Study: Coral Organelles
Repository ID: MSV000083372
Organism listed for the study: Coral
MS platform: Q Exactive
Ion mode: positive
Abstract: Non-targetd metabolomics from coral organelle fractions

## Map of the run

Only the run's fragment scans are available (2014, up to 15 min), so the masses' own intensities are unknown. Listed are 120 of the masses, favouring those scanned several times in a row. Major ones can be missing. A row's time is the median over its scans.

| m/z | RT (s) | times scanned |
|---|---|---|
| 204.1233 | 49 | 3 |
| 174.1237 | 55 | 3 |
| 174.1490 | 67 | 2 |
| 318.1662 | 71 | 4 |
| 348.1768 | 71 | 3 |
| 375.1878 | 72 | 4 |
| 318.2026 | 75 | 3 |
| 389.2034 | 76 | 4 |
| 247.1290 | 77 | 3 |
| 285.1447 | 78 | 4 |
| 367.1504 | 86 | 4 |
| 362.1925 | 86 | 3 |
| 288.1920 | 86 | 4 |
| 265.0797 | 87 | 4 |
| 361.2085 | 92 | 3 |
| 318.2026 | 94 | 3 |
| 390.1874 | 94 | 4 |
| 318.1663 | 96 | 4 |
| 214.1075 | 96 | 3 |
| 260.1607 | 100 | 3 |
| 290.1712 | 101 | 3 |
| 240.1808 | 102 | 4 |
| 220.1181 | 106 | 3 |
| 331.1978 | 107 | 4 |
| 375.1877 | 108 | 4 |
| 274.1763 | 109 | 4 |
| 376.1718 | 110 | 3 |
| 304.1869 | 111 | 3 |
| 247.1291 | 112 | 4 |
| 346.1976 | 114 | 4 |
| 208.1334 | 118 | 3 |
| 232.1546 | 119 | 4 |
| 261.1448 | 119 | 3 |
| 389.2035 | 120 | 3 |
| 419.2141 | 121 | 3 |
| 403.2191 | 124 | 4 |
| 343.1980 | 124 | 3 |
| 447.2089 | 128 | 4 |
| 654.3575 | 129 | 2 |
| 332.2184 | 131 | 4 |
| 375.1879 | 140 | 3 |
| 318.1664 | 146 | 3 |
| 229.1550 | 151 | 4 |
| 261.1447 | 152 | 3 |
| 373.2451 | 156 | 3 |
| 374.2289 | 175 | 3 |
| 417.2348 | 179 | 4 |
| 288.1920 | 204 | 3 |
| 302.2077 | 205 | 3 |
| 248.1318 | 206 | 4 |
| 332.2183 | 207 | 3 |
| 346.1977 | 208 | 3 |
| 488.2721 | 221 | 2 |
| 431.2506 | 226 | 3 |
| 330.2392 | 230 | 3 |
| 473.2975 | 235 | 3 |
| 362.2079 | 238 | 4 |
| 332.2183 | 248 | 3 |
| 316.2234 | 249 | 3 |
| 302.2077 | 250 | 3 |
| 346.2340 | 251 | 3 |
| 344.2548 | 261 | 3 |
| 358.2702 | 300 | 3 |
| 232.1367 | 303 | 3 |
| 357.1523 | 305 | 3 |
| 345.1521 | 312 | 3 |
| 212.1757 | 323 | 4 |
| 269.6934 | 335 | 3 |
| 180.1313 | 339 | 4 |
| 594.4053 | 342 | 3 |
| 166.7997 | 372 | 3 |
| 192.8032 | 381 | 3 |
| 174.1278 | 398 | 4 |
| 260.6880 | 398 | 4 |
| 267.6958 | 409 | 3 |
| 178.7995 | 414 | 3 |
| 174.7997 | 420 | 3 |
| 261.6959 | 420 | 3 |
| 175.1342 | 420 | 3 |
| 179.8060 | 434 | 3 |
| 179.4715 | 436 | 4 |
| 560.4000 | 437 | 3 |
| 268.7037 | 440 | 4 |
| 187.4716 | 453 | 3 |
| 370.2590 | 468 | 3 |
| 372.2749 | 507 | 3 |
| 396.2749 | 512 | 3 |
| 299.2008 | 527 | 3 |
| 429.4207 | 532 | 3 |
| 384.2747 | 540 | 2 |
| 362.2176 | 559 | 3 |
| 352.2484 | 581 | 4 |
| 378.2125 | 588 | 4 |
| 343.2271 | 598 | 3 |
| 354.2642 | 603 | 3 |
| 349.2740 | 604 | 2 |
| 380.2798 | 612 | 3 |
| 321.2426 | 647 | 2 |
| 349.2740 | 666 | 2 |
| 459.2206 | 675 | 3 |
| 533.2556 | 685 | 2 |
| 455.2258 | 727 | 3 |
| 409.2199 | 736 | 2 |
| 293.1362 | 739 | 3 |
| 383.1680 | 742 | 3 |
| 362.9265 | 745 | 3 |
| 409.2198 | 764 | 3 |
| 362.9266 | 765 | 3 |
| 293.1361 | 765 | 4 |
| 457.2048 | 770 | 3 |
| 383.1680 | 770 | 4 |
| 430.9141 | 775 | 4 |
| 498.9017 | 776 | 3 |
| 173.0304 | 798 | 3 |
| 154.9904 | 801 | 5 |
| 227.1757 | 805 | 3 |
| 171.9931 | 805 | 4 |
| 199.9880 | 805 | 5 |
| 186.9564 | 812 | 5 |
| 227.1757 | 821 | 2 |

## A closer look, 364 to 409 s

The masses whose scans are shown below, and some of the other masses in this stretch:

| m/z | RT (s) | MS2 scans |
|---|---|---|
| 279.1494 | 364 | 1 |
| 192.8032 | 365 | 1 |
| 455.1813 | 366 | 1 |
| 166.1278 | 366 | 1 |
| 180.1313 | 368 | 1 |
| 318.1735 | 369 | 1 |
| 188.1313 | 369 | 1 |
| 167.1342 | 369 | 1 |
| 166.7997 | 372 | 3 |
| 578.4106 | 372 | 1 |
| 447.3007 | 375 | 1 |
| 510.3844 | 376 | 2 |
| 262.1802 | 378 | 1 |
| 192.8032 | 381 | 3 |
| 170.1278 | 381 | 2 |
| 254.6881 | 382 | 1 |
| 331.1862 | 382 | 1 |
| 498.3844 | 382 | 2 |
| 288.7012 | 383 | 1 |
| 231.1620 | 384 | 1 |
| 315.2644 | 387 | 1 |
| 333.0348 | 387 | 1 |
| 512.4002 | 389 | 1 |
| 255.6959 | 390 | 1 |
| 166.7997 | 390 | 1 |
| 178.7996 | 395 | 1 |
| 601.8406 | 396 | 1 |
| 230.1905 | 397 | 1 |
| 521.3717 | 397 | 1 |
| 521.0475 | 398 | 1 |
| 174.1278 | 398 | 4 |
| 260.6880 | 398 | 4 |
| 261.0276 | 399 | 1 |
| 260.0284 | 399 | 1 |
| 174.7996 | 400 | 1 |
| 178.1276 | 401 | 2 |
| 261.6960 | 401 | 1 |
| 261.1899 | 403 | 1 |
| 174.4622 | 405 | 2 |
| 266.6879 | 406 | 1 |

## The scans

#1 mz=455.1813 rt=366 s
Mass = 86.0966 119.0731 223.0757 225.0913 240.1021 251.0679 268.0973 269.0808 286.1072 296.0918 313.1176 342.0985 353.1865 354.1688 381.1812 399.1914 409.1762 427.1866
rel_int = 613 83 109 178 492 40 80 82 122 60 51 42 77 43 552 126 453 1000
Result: C24H27N2O7+; most likely C24H26N2O7 as [M+H]+. No structure assigned. (p = 0.98).
Annotated peaks: 427.1866: C23H27N2O6+ (loss of CO); 409.1762: C23H25N2O5+ (loss of CH2O2); 399.1914: C22H27N2O5+ (loss of C2O2); 381.1812: C22H25N2O4+ (loss of C2H2O3); 353.1865: C21H25N2O3+; 342.0985: C18H16NO6+; 313.1176: C17H17N2O4+; 296.0918: C17H14NO4+; 286.1072: C16H16NO4+; 269.0808: C16H13O4+; 268.0973: C16H14NO3+; 240.1021: C15H14NO2+; 225.0913: C15H13O2+; 223.0757: C15H11O2+; 86.0966: C5H12N+

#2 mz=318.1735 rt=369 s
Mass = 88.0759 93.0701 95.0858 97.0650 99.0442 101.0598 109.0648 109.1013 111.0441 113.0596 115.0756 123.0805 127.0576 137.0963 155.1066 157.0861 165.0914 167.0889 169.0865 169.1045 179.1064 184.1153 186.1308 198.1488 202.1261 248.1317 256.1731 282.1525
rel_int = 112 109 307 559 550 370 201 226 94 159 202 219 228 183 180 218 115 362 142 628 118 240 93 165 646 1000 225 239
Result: C15H28NO4S+; most likely C15H27NO4S as [M+H]+. No structure assigned. (p = 0.80). Likely class: Carboxylic acids and derivatives.
Annotated peaks: 282.1525: C15H24NO2S+ (loss of 2 H2O); 256.1731: C14H26NOS+ (loss of CH2O3); 248.1317: C11H22NO3S+ (loss of C4H6O); 202.1261: C10H20NOS+; 198.1488: C11H20NO2+; 186.1308: C10H20NS+; 184.1153: C10H18NS+; 179.1064: C11H15O2+; 169.1045: C10H17S+; 169.0865: C9H13O3+; 167.0889: C10H15S+; 165.0914: C10H13O2+; 157.0861: C8H13O3+; 155.1066: C9H15O2+; 137.0963: C9H13O+; 127.0576: C7H11S+; 123.0805: C8H11O+; 115.0756: C6H11O2+; 113.0596: C6H9O2+; 111.0441: C6H7O2+; 109.1013: C8H13+; 109.0648: C7H9O+; 101.0598: C5H9O2+; 99.0442: C5H7O2+; 97.0650: C6H9O+; 95.0858: C7H11+; 93.0701: C7H9+; 88.0759: C4H10NO+

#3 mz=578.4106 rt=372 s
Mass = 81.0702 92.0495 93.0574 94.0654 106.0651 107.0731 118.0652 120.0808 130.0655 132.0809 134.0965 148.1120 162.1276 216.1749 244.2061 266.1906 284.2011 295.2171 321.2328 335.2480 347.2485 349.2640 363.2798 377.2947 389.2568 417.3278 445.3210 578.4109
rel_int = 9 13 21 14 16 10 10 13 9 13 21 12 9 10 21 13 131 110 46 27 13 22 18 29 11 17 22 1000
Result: By mass alone: 162.1276 C11H16N+, 148.1120 C10H14N+, 134.0965 C9H12N+, 132.0809 C9H10N+, 130.0655 C9H8N+, 120.0808 C8H10N+, 118.0652 C8H8N+, 106.0651 C7H8N+, 94.0654 C6H8N+, 92.0495 C6H6N+, 81.0702 C6H9+. Tentative formulas, best first: C39H52N3O+ 0.40. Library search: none.

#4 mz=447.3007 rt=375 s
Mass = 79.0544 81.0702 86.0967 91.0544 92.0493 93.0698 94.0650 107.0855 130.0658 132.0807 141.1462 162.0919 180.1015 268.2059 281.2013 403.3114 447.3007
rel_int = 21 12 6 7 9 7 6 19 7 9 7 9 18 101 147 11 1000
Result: Tentative composition C29H39N2O2+. (p = 0.65).
Annotated peaks: 447.3007: precursor; 403.3114: C28H39N2+ (loss of CO2); 281.2013: C19H25N2+; 268.2059: C19H26N+; 180.1015: C10H14NO2+; 162.0919: C10H12NO+; 132.0807: C9H10N+; 130.0658: C9H8N+; 107.0855: C8H11+; 94.0650: C6H8N+; 93.0698: C7H9+; 92.0493: C6H6N+; 91.0544: C7H7+; 86.0967: C5H12N+; 81.0702: C6H9+; 79.0544: C6H7+

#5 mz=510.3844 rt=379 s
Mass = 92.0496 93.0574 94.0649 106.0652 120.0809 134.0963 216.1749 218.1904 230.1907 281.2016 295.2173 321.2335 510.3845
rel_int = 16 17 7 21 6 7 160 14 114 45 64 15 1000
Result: Tentative composition C35H48N3+. (p = 0.66). Likely class: Pyridines and derivatives.
Annotated peaks: 510.3845: precursor; 321.2335: C22H29N2+; 295.2173: C20H27N2+; 281.2016: C19H25N2+; 230.1907: C16H24N+; 218.1904: C15H24N+; 216.1749: C15H22N+; 134.0963: C9H12N+; 120.0809: C8H10N+; 106.0652: C7H8N+; 94.0649: C6H8N+; 93.0574: C6H7N+•; 92.0496: C6H6N+

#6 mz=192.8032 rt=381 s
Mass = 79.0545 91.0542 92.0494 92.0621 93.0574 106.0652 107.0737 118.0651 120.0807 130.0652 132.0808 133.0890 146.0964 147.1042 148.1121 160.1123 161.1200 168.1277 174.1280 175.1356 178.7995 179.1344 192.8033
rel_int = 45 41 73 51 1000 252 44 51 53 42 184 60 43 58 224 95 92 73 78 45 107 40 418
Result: No formula scored well. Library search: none.

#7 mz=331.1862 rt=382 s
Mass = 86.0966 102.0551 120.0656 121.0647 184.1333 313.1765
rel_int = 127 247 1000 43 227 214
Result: C15H27N2O6+; most likely C15H26N2O6 as [M+H]+. No structure assigned. (p = 0.91). Likely class: Carboxylic acids and derivatives.
Annotated peaks: 313.1765: C15H25N2O5+ (loss of H2O); 184.1333: C10H18NO2+; 121.0647: C8H9O+; 120.0656: C4H10NO3+; 102.0551: C4H8NO2+; 86.0966: C5H12N+

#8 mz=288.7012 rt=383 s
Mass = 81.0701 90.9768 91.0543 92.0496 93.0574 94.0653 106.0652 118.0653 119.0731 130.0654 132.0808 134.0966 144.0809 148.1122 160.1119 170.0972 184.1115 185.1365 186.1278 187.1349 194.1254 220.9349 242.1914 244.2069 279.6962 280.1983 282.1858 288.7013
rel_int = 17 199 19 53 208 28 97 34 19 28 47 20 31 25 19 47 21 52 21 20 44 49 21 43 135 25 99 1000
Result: By mass alone: 81.0701 C6H9+. No formula scored well. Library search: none.

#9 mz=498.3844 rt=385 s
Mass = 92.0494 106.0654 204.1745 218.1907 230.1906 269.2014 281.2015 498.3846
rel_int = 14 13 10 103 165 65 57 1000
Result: Tentative formulas, best first: C34H48N3+ 0.65. The first would be C34H47N3 as [M+H]+. Under C34H48N3+: peaks explained: 281.2015 C19H25N2+, 269.2014 C18H25N2+, 230.1906 C16H24N+, 218.1907 C15H24N+, 204.1745 C14H22N+, 106.0654 C7H8N+, 92.0494 C6H6N+. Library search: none.

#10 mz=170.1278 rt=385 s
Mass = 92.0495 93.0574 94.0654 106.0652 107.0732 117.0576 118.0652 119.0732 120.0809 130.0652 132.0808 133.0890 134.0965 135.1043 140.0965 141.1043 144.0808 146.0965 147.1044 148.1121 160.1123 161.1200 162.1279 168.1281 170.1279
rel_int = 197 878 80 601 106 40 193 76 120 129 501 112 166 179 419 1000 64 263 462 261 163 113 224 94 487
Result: By mass alone: 94.0654 C6H8N+. No formula scored well. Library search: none.

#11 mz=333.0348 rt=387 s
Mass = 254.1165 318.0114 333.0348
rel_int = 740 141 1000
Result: C14H14BrN4O+; most likely C14H13BrN4O as [M+H]+. No structure assigned. (p = 0.97).
Annotated peaks: 333.0348: precursor; 318.0114: C13H11BrN4O+•; 254.1165: C14H14N4O+•

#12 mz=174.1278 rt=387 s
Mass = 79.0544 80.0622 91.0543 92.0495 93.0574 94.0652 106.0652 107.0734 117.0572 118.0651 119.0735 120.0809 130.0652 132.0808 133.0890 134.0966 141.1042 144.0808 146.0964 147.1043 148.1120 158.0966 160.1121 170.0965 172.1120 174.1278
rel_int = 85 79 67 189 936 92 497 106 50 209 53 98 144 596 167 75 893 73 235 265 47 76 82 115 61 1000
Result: Composition C12H16N+; not identified further. (p = 0.99).
Annotated peaks: 174.1278: precursor; 160.1121: C11H14N+ (loss of CH2); 158.0966: C11H12N+ (loss of CH4); 148.1120: C10H14N+ (loss of C2H2); 147.1043: C10H13N+•; 146.0964: C10H12N+ (loss of C2H4); 144.0808: C10H10N+ (loss of C2H6); 134.0966: C9H12N+ (loss of C3H4); 133.0890: C9H11N+•; 132.0808: C9H10N+ (loss of C3H6); 130.0652: C9H8N+ (loss of C3H8); 120.0809: C8H10N+ (loss of C4H6); 118.0651: C8H8N+ (loss of C4H8); 107.0734: C7H9N+•; 106.0652: C7H8N+ (loss of C5H8); 94.0652: C6H8N+ (loss of C6H8); 93.0574: C6H7N+•; 92.0495: C6H6N+ (loss of C6H10); 91.0543: C7H7+ (loss of C5H9N); 79.0544: C6H7+ (loss of C6H9N)

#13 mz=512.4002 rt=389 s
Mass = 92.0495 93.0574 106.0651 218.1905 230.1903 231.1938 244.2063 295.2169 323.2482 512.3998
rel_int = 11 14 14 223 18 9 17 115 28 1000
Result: Tentative formulas, best first: C35H50N3+ 0.52. The first would be C35H49N3 as [M+H]+. Under C35H50N3+: fragment formulas: 323.2482 C22H31N2+, 295.2169 C20H27N2+, 244.2063 C17H26N+, 230.1903 C16H24N+, 218.1905 C15H24N+, 106.0651 C7H8N+, 92.0495 C6H6N+. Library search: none.

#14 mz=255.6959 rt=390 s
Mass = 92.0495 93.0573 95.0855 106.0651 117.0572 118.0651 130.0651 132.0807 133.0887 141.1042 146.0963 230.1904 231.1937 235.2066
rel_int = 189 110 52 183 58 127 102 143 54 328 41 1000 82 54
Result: No formula scored well. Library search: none.

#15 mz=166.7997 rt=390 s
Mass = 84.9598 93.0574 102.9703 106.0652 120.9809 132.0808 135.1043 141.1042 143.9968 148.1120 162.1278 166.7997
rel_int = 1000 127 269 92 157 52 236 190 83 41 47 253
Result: No formula scored well. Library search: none.

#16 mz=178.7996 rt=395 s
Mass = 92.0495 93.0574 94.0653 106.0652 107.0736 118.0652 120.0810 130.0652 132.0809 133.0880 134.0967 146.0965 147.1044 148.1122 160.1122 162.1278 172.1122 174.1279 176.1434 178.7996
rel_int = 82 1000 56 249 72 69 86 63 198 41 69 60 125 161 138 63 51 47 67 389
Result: No formula scored well. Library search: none.

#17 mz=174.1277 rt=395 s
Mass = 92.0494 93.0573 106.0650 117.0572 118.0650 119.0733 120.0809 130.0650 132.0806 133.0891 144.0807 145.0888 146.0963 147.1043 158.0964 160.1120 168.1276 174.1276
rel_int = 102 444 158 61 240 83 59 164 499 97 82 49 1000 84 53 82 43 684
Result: Composition C12H16N+; not identified further. (p = 0.99).
Annotated peaks: 174.1276: precursor; 160.1120: C11H14N+ (loss of CH2); 158.0964: C11H12N+ (loss of CH4); 146.0963: C10H12N+ (loss of C2H4); 144.0807: C10H10N+ (loss of C2H6); 132.0806: C9H10N+ (loss of C3H6); 130.0650: C9H8N+ (loss of C3H8); 120.0809: C8H10N+ (loss of C4H6); 118.0650: C8H8N+ (loss of C4H8); 106.0650: C7H8N+ (loss of C5H8); 93.0573: C6H7N+•; 92.0494: C6H6N+ (loss of C6H10)

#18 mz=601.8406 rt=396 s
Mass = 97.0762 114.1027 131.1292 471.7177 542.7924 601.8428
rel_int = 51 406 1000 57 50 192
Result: By mass alone: 131.1292 C5H15N4+, 114.1027 C5H12N3+, 97.0762 C5H9N2+. No formula scored well. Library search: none.

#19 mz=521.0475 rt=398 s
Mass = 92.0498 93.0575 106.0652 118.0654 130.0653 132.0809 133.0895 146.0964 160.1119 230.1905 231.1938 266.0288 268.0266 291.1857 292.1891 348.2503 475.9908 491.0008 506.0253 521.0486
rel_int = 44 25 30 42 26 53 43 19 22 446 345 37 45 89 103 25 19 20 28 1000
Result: By mass alone: 132.0809 C9H10N+, 130.0653 C9H8N+, 118.0654 C8H8N+, 106.0652 C7H8N+, 92.0498 C6H6N+. No formula scored well. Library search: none.

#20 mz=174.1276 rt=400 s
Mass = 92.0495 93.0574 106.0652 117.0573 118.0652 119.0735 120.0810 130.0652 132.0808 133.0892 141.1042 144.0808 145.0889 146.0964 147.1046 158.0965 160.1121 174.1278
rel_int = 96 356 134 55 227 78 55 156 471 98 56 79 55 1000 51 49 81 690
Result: Composition C12H16N+; not identified further. (p = 0.99).
Annotated peaks: 174.1278: precursor; 160.1121: C11H14N+ (loss of CH2); 158.0965: C11H12N+ (loss of CH4); 146.0964: C10H12N+ (loss of C2H4); 144.0808: C10H10N+ (loss of C2H6); 132.0808: C9H10N+ (loss of C3H6); 130.0652: C9H8N+ (loss of C3H8); 120.0810: C8H10N+ (loss of C4H6); 118.0652: C8H8N+ (loss of C4H8); 106.0652: C7H8N+ (loss of C5H8); 93.0574: C6H7N+•; 92.0495: C6H6N+ (loss of C6H10)

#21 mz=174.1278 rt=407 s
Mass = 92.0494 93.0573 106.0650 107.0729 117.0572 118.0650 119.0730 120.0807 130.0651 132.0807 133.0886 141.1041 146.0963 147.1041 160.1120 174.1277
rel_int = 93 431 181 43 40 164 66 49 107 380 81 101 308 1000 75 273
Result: Composition C12H16N+; not identified further. (p = 0.99).
Annotated peaks: 174.1277: precursor; 160.1120: C11H14N+ (loss of CH2); 147.1041: C10H13N+•; 146.0963: C10H12N+ (loss of C2H4); 132.0807: C9H10N+ (loss of C3H6); 130.0651: C9H8N+ (loss of C3H8); 120.0807: C8H10N+ (loss of C4H6); 118.0650: C8H8N+ (loss of C4H8); 106.0650: C7H8N+ (loss of C5H8); 93.0573: C6H7N+•; 92.0494: C6H6N+ (loss of C6H10)

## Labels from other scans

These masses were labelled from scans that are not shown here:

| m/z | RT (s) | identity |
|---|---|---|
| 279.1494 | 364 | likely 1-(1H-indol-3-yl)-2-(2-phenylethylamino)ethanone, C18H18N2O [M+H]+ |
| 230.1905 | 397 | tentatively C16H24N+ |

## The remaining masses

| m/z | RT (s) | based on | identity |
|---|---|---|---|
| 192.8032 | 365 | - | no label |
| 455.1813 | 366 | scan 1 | probably C24H26N2O7 [M+H]+ |
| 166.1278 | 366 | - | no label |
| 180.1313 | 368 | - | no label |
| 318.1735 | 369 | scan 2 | probably C15H27NO4S [M+H]+ |
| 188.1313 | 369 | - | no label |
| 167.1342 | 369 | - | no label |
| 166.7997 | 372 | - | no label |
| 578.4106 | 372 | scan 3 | no label |
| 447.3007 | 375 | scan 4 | tentatively C29H39N2O2+ |
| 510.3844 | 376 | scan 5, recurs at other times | tentatively C35H48N3+ (perhaps background, or a peak's tail) |
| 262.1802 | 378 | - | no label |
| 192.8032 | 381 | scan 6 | no label |
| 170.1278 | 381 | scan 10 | no label |
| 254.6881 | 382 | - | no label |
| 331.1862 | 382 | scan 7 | probably C15H26N2O6 [M+H]+ |
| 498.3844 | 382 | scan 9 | no label |
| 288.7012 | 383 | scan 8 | no label |
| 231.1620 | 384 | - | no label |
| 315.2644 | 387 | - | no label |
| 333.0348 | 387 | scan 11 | probably C14H13BrN4O [M+H]+ |
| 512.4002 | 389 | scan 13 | no label |
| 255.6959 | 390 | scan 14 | no label |
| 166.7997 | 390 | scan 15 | no label |
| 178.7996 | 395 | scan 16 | no label |
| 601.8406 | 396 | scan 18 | no label |
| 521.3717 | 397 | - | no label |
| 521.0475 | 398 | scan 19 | no label |
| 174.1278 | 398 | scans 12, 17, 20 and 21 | C12H16N+ |
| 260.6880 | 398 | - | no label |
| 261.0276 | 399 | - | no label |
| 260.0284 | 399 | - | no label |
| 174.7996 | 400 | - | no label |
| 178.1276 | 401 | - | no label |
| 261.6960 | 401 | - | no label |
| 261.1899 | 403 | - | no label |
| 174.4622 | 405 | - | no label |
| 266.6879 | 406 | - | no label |